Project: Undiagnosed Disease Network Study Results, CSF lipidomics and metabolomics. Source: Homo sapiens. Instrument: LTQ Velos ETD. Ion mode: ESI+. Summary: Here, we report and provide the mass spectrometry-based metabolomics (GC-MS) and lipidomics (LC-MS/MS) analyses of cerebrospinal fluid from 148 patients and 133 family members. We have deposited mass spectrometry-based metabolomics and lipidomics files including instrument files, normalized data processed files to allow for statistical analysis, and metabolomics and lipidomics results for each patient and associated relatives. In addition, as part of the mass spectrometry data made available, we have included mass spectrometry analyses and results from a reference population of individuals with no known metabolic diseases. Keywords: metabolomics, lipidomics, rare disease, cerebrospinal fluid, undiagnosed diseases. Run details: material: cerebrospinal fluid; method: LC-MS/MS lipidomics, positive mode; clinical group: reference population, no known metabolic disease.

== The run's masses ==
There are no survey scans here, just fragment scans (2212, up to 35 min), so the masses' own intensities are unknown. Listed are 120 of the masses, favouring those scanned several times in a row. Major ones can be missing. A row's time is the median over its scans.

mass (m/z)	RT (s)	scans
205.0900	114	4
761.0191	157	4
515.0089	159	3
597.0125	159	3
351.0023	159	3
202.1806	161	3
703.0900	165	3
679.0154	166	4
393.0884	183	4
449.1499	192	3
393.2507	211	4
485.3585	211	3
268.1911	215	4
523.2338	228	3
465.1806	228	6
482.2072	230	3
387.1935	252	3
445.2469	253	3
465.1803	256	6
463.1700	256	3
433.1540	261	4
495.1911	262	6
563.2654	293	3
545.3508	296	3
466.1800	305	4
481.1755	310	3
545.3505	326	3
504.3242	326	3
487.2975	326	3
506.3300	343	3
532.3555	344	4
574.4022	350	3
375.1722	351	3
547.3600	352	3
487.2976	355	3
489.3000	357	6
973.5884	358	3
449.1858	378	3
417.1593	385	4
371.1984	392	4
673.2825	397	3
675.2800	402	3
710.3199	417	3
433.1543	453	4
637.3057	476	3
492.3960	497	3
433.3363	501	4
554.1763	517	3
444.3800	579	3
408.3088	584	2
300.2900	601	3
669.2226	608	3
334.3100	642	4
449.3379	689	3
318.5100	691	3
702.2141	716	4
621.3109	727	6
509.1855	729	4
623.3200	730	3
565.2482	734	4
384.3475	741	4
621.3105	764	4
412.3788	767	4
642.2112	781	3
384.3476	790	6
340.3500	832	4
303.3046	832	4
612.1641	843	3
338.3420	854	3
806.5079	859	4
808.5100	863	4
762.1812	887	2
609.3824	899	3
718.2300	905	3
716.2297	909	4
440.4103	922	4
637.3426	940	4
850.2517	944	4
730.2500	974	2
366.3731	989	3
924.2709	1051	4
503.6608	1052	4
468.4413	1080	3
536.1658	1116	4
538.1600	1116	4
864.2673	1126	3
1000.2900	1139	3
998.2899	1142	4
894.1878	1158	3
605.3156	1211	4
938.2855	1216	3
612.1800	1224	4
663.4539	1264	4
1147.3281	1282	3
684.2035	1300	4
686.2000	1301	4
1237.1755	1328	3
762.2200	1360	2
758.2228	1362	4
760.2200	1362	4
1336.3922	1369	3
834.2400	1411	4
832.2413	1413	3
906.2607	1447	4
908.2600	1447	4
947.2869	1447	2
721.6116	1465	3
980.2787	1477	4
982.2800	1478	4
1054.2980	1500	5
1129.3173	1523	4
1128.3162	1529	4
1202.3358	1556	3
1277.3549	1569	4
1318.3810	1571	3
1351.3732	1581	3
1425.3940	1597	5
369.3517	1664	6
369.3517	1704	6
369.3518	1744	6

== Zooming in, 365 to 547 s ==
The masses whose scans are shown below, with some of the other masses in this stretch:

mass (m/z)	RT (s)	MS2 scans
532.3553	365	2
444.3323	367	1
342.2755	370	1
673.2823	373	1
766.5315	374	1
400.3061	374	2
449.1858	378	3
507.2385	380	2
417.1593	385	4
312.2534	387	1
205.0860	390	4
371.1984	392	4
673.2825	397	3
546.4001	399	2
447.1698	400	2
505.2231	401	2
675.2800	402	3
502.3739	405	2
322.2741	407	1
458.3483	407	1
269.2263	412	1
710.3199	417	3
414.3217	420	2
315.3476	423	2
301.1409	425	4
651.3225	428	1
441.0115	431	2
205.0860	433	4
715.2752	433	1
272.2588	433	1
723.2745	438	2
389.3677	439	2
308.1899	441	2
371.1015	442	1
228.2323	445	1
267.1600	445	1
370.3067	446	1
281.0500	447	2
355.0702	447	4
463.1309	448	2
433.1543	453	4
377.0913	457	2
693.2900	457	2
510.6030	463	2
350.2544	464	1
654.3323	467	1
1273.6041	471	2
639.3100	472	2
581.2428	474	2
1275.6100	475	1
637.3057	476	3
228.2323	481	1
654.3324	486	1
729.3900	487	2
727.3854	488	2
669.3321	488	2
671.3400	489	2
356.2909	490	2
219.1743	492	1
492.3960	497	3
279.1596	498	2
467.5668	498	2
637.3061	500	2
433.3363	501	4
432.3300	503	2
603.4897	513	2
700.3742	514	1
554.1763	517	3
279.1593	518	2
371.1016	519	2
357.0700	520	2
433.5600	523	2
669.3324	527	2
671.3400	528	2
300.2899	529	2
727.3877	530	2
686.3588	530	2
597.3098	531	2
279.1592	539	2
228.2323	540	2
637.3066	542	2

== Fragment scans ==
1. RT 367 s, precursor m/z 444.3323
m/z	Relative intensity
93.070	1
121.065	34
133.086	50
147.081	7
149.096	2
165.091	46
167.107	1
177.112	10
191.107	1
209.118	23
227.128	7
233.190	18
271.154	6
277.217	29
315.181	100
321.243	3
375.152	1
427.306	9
The ion is C24H46NO6+. Confidence 1.00. Likely class: Benzene and substituted derivatives.
Peak assignments: 121.065: C8H9O+; 147.081: C10H11O+; 165.091: C10H13O2+; 209.118: C12H17O3+; 227.128: C12H19O4+; 233.190: C16H25O+; 271.154: C14H23O5+; 315.181: C16H27O6+; 427.306: C24H43O6+ loss of NH3

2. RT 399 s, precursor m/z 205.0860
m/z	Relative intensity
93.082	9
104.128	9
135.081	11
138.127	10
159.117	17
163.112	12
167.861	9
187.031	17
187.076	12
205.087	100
Best ion formula, uncertain: C12H13O3+. A better scan would help confirm this.

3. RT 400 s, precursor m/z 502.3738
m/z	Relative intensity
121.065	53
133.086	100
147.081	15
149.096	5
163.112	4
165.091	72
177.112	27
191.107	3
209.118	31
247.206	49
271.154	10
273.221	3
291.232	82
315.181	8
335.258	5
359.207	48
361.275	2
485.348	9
[M+NH4]+ of C27H48O7; a weak lead is CCCCCCCCCc1ccc(OCCOCCOCCOCCOCCOCCO)cc1 or something close to it. Confidence 0.52. Likely class: Benzene and substituted derivatives.
Ranked candidates for C27H48O7 [M+NH4]+: CCCCCCCCCc1ccc(OCCOCCOCCOCCOCCOCCO)cc1 0.37; CCCCCCC(C)(C)c1ccc(OCCOCCOCCOCCOCCOCCO)cc1 0.29; CCC(C)CCC(CC)c1ccc(OCCOCCOCCOCCOCCOCCO)cc1 0.04; other 0.30
Peak assignments: 121.065: C8H9O+; 147.081: C10H11O+; 149.096: C10H13O+; 165.091: C10H13O2+; 209.118: C12H17O3+; 247.206: C17H27O+; 271.154: C14H23O5+; 315.181: C16H27O6+; 359.207: C18H31O7+; 485.348: C27H49O7+ loss of NH3

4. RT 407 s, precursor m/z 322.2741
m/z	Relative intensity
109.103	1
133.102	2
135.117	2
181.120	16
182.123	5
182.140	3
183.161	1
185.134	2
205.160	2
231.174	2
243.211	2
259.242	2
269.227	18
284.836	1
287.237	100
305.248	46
The ion is C20H36NO2+. Confidence 1.00.
Peak assignments: 269.227: C20H29+ loss of 2 H2O + NH3; 287.237: C20H31O+ loss of H2O + NH3; 305.248: C20H33O2+ loss of NH3

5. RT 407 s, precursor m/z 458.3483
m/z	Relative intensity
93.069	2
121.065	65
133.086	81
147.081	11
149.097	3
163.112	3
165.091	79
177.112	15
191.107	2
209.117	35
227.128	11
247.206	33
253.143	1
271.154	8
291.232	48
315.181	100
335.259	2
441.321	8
Likely formula C25H44O6 ([M+NH4]+, ion C25H48NO6+). Confidence 1.00. Likely class: Benzene and substituted derivatives.
Ranked candidates for C25H44O6 [M+NH4]+: CCCCCCC(C)(C)c1ccc(OCCOCCOCCOCCOCCO)cc1 0.43; CCCCCCCCCc1ccc(OCCOCCOCCOCCOCCO)cc1 0.11; CCCCCC(C)(CC)c1ccc(OCCOCCOCCOCCOCCO)cc1 0.04; CCC(C)CCC(CC)c1ccc(OCCOCCOCCOCCOCCO)cc1 0.04; other 0.38
Peak assignments: 121.065: C8H9O+; 147.081: C10H11O+; 165.091: C10H13O2+; 209.117: C12H17O3+; 227.128: C12H19O4+; 247.206: C17H27O+; 271.154: C14H23O5+; 315.181: C16H27O6+; 441.321: C25H45O6+ loss of NH3

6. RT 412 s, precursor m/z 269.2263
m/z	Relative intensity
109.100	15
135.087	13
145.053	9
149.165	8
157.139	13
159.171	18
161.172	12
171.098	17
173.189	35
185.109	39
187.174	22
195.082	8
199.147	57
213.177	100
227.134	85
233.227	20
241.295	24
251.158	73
Best ion formula, uncertain: C20H29+. A better scan would help confirm this. Some main peaks are unassigned, so the spectrum may be mixed.

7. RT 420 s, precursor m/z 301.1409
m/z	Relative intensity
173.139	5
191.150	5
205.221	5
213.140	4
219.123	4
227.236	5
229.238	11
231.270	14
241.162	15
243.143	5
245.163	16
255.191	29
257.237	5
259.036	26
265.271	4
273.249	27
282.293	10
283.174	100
The ion is C16H22NaO4+. Another ion of the same compound would help confirm this.

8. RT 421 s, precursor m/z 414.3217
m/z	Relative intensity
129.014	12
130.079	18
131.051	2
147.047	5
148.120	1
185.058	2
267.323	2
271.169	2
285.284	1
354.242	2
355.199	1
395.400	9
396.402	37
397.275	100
Best ion formula, uncertain: C23H44NO5+. A better scan would help confirm this. Some main peaks are unassigned, so the spectrum may be mixed.

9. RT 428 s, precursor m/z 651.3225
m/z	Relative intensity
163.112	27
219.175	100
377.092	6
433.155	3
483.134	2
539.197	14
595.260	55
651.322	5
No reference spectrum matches. Candidate ion formulas, none certain: C30H51O15+ 0.37. Precursor loses C4H8 to 595.260.

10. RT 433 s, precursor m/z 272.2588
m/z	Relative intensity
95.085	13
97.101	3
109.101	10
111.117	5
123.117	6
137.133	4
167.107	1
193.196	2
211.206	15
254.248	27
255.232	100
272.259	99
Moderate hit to Myristoyl Ethanolamide, CCCCCCCCCCCCCC(=O)NCCO; C16H33NO2 as [M+H]+. The formula is firmer than the structure. The spectrum does not place double bonds or branches. Belongs to Organonitrogen compounds.
Peak assignments: 95.085: C7H11+; 97.101: C7H13+; 109.101: C8H13+; 111.117: C8H15+; 123.117: C9H15+; 211.206: C14H27O+ loss of C2H7NO; 254.248: C16H32NO+ loss of H2O; 255.232: C16H31O2+ loss of NH3; 272.259: C16H34NO2+ precursor

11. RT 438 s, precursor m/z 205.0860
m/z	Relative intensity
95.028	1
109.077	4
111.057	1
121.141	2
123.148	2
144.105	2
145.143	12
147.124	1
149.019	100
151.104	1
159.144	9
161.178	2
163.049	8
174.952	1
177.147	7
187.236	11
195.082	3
Best ion formula, uncertain: C12H13O3+. A better scan would help confirm this. Some main peaks are unassigned, so the spectrum may be mixed.

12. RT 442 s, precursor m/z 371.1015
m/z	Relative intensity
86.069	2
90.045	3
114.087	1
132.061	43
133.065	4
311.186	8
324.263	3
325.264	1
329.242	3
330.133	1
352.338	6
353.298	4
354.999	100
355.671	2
Reads as siloxane background ion. A better scan would help confirm this. Confidence 0.93.

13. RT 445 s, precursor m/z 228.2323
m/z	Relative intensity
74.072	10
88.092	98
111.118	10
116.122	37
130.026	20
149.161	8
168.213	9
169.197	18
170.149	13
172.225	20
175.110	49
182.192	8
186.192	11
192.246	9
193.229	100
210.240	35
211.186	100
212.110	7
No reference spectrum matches. No confident formula. Fragments with one fitting formula: 111.118 C8H15+.

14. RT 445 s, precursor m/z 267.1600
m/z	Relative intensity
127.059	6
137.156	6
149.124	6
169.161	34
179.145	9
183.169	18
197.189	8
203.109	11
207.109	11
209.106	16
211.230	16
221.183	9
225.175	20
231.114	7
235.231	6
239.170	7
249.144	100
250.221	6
Best ion formula, uncertain: C15H23O4+. Some main peaks are unassigned, so the spectrum may be mixed.

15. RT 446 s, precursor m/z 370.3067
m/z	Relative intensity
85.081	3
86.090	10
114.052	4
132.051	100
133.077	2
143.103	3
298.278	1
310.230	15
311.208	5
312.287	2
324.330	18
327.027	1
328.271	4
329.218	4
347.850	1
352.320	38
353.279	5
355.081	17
The ion is C20H40N3O3+. A better scan would help confirm this. Some main peaks are unassigned, so the spectrum may be mixed.

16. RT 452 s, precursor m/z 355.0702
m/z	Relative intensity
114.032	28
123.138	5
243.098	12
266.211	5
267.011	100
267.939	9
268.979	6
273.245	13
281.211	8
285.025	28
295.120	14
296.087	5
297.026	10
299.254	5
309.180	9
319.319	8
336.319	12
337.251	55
Reads as siloxane background ion. A better scan would help confirm this. Confidence 0.93.

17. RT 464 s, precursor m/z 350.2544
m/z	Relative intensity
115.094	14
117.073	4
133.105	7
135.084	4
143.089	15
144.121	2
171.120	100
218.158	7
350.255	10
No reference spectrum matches. Candidate ion formulas, none certain: C18H40NOS2+ 0.10.

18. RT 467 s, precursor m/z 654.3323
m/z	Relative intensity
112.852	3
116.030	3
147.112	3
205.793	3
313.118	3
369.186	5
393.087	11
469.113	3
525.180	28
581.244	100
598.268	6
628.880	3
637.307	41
Best ion formula, uncertain: C33H54NO8P2+. Confidence 0.58.
Ranked candidates for C33H50O8P2 [M+NH4]+: CC(C)(C)c1ccc(OP2(=O)OCC3(CO2)COP(=O)(Oc2ccc(C(C)(C)C)cc2C(C)(C)C)OC3)c(C(C)(C)C)c1 0.33; other 0.67
Peak assignments: 393.087: C15H23O8P2+; 525.180: C25H35O8P2+; 581.244: C29H43O8P2+ loss of C4H11N; 598.268: C29H46NO8P2+ loss of C4H8; 637.307: C33H51O8P2+ loss of NH3

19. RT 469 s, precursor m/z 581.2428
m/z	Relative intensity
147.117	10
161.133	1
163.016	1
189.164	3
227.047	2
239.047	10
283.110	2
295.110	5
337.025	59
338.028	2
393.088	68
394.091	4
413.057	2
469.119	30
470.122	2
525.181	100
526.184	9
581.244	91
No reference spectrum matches. No confident formula. Precursor loses C4H8 to 525.181. Fragments with one fitting formula: 147.117 C11H15+.

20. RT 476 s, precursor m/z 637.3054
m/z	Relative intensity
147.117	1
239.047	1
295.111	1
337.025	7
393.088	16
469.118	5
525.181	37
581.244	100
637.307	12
Best ion formula, uncertain: C33H51O8P2+. Another ion of the same compound would help confirm this. Confidence 0.71.
Peak assignments: 393.088: C15H23O8P2+; 469.118: C21H27O8P2+; 525.181: C25H35O8P2+; 581.244: C29H43O8P2+ loss of C4H8; 637.307: C33H51O8P2+ precursor

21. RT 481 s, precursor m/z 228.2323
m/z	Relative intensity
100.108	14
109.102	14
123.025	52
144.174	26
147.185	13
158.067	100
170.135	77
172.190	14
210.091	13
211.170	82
Best ion formula, uncertain: C14H30NO+.

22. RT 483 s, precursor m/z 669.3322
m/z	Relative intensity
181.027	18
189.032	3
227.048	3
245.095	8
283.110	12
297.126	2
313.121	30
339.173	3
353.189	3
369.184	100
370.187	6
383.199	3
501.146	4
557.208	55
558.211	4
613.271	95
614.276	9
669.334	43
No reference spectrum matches. Candidate ion formulas, none certain: C41H46N2NaO5+ 0.16. Precursor loses C4H8 to 613.271.

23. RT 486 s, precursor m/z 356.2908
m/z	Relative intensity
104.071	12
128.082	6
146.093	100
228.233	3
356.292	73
Likely formula C19H37N3O3 ([M+H]+, ion C19H38N3O3+). Confidence 0.98.
Ranked candidates for C19H37N3O3 [M+H]+: CCCCCCCCCCCCCC(=O)NC(=N)N(C)CC(=O)OC (in silico) 0.15; other 0.85
Peak assignments: 104.071: C4H10NO2+; 128.082: C5H10N3O+; 146.093: C5H12N3O2+; 356.292: C19H38N3O3+ precursor

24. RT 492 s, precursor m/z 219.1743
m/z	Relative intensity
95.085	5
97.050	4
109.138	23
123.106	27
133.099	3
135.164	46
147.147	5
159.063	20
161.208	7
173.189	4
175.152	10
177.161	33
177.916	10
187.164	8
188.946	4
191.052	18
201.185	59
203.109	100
Best ion formula, uncertain: C15H23O+. A better scan would help confirm this. Some main peaks are unassigned, so the spectrum may be mixed.

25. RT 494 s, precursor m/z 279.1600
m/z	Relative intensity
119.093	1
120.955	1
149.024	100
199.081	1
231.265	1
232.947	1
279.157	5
Likely formula C16H22O4 ([M+H]+, ion C16H23O4+). Confidence 0.95. Likely class: Benzene and substituted derivatives.
Ranked candidates for C16H22O4 [M+H]+: Octyl hydrogen phthalate, CCCCCCCCOC(=O)c1ccccc1C(=O)O 0.20; Diisobutyl phthalate, CC(C)COC(=O)c1ccccc1C(=O)OCC(C)C 0.06; Dibutyl phthalate, CCCCOC(=O)c1ccccc1C(=O)OCCCC 0.06; other 0.68
Peak assignments: 149.024: C8H5O3+; 279.157: C16H23O4+ precursor

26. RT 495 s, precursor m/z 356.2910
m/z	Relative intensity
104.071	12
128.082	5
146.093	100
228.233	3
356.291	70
Likely formula C19H37N3O3 ([M+H]+, ion C19H38N3O3+). Confidence 0.98.
Ranked candidates for C19H37N3O3 [M+H]+: CCCCCCCCCCCCCC(=O)NC(=N)N(C)CC(=O)OC (in silico) 0.15; other 0.85
Peak assignments: 104.071: C4H10NO2+; 128.082: C5H10N3O+; 146.093: C5H12N3O2+; 356.291: C19H38N3O3+ precursor

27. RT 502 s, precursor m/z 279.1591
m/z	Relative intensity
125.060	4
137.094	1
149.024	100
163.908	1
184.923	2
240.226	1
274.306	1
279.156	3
Likely formula C16H22O4 ([M+H]+, ion C16H23O4+). Confidence 0.96. Likely class: Benzene and substituted derivatives.
Peak assignments: 125.060: C7H9O2+; 149.024: C8H5O3+

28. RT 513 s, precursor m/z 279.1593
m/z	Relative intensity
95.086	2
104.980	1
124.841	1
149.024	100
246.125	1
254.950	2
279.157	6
Likely formula C16H22O4 ([M+H]+, ion C16H23O4+). Confidence 0.98. Likely class: Benzene and substituted derivatives.
Peak assignments: 149.024: C8H5O3+; 279.157: C16H23O4+ precursor

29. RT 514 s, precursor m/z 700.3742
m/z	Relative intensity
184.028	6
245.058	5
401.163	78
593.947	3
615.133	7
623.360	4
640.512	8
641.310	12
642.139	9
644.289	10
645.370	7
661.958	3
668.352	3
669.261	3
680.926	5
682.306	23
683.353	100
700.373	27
Best ion formula, uncertain: C39H50N5O7+. A better scan would help confirm this.

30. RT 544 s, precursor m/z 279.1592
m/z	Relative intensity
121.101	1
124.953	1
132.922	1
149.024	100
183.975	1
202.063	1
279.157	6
Likely formula C16H22O4 ([M+H]+, ion C16H23O4+). Confidence 0.97. Likely class: Benzene and substituted derivatives.
Peak assignments: 149.024: C8H5O3+; 279.157: C16H23O4+ precursor

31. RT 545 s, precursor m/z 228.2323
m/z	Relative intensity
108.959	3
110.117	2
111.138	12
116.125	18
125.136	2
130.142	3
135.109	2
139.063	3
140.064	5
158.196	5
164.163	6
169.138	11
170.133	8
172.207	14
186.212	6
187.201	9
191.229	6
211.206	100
The ion is C14H30NO+. Confidence 0.96.
Peak assignments: 172.207: C11H26N+ loss of C3H4O; 211.206: C14H27O+ loss of NH3

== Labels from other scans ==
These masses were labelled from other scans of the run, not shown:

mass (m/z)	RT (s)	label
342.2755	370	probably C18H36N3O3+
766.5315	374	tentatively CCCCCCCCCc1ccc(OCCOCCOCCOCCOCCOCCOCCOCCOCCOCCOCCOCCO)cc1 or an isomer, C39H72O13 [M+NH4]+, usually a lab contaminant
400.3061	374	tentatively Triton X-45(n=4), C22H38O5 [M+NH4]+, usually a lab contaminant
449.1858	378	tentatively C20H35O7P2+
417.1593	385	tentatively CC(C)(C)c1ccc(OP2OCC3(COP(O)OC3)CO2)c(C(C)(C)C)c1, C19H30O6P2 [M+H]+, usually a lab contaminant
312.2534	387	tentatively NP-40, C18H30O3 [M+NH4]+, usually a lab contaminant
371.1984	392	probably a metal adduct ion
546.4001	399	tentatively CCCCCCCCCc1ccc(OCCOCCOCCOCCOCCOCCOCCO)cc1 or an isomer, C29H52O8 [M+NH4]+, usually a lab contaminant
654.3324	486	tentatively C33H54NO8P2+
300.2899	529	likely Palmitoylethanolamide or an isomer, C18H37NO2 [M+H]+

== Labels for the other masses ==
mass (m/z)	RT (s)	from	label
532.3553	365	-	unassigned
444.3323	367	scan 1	C24H46NO6+
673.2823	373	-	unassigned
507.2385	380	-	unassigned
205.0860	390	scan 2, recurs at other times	tentatively C12H13O3+ (perhaps background, or a peak's tail)
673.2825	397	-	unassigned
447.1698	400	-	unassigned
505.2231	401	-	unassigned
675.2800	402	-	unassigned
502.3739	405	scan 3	tentatively CCCCCCCCCc1ccc(OCCOCCOCCOCCOCCOCCO)cc1 or an isomer, C27H48O7 [M+NH4]+, usually a lab contaminant
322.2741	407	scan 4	C20H36NO2+
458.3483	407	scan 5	probably C25H44O6 [M+NH4]+, in a PEG-type series, so probably a contaminant
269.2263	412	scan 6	tentatively C20H29+ (the spectrum may be mixed)
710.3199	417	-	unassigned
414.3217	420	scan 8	tentatively C23H44NO5+ (the spectrum may be mixed), in a PEG-type series, so probably a contaminant
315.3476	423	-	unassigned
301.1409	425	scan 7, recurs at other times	probably C16H22NaO4+ (perhaps background, or a peak's tail)
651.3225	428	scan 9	unassigned
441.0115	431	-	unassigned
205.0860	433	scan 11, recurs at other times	tentatively C12H13O3+ (the spectrum may be mixed) (perhaps background, or a peak's tail)
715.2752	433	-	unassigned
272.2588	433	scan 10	tentatively Myristoyl Ethanolamide or an isomer, C16H33NO2 [M+H]+
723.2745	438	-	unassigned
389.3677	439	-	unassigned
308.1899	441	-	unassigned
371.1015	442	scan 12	probably a siloxane background ion
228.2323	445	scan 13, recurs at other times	unassigned (perhaps background, or a peak's tail)
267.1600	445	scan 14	tentatively C15H23O4+ (the spectrum may be mixed)
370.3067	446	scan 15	probably C20H40N3O3+ (the spectrum may be mixed)
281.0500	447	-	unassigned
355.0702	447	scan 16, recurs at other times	probably a siloxane background ion (perhaps background, or a peak's tail)
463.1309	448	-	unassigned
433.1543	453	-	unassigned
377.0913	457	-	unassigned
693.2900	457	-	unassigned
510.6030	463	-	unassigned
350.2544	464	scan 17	unassigned
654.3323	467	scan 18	tentatively C33H54NO8P2+
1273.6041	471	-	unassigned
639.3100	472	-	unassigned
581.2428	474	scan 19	unassigned
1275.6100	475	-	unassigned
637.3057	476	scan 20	tentatively C33H51O8P2+
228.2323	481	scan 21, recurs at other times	tentatively C14H30NO+ (perhaps background, or a peak's tail)
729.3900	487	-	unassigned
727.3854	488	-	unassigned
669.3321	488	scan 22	unassigned
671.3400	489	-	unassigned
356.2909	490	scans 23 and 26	probably C19H37N3O3 [M+H]+
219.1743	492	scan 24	tentatively C15H23O+ (the spectrum may be mixed)
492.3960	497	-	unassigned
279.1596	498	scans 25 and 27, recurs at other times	probably C16H22O4 [M+H]+ (perhaps background, or a peak's tail)
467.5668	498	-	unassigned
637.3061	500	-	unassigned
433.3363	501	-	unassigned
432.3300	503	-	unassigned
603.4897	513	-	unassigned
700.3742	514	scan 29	tentatively C39H50N5O7+
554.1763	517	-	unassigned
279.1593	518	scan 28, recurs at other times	probably C16H22O4 [M+H]+ (perhaps background, or a peak's tail)
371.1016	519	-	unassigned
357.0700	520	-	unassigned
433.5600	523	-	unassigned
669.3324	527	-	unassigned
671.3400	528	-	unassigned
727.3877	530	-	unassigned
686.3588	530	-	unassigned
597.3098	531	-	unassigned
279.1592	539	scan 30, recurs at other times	probably C16H22O4 [M+H]+ (perhaps background, or a peak's tail)
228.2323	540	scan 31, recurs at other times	C14H30NO+ (perhaps background, or a peak's tail)
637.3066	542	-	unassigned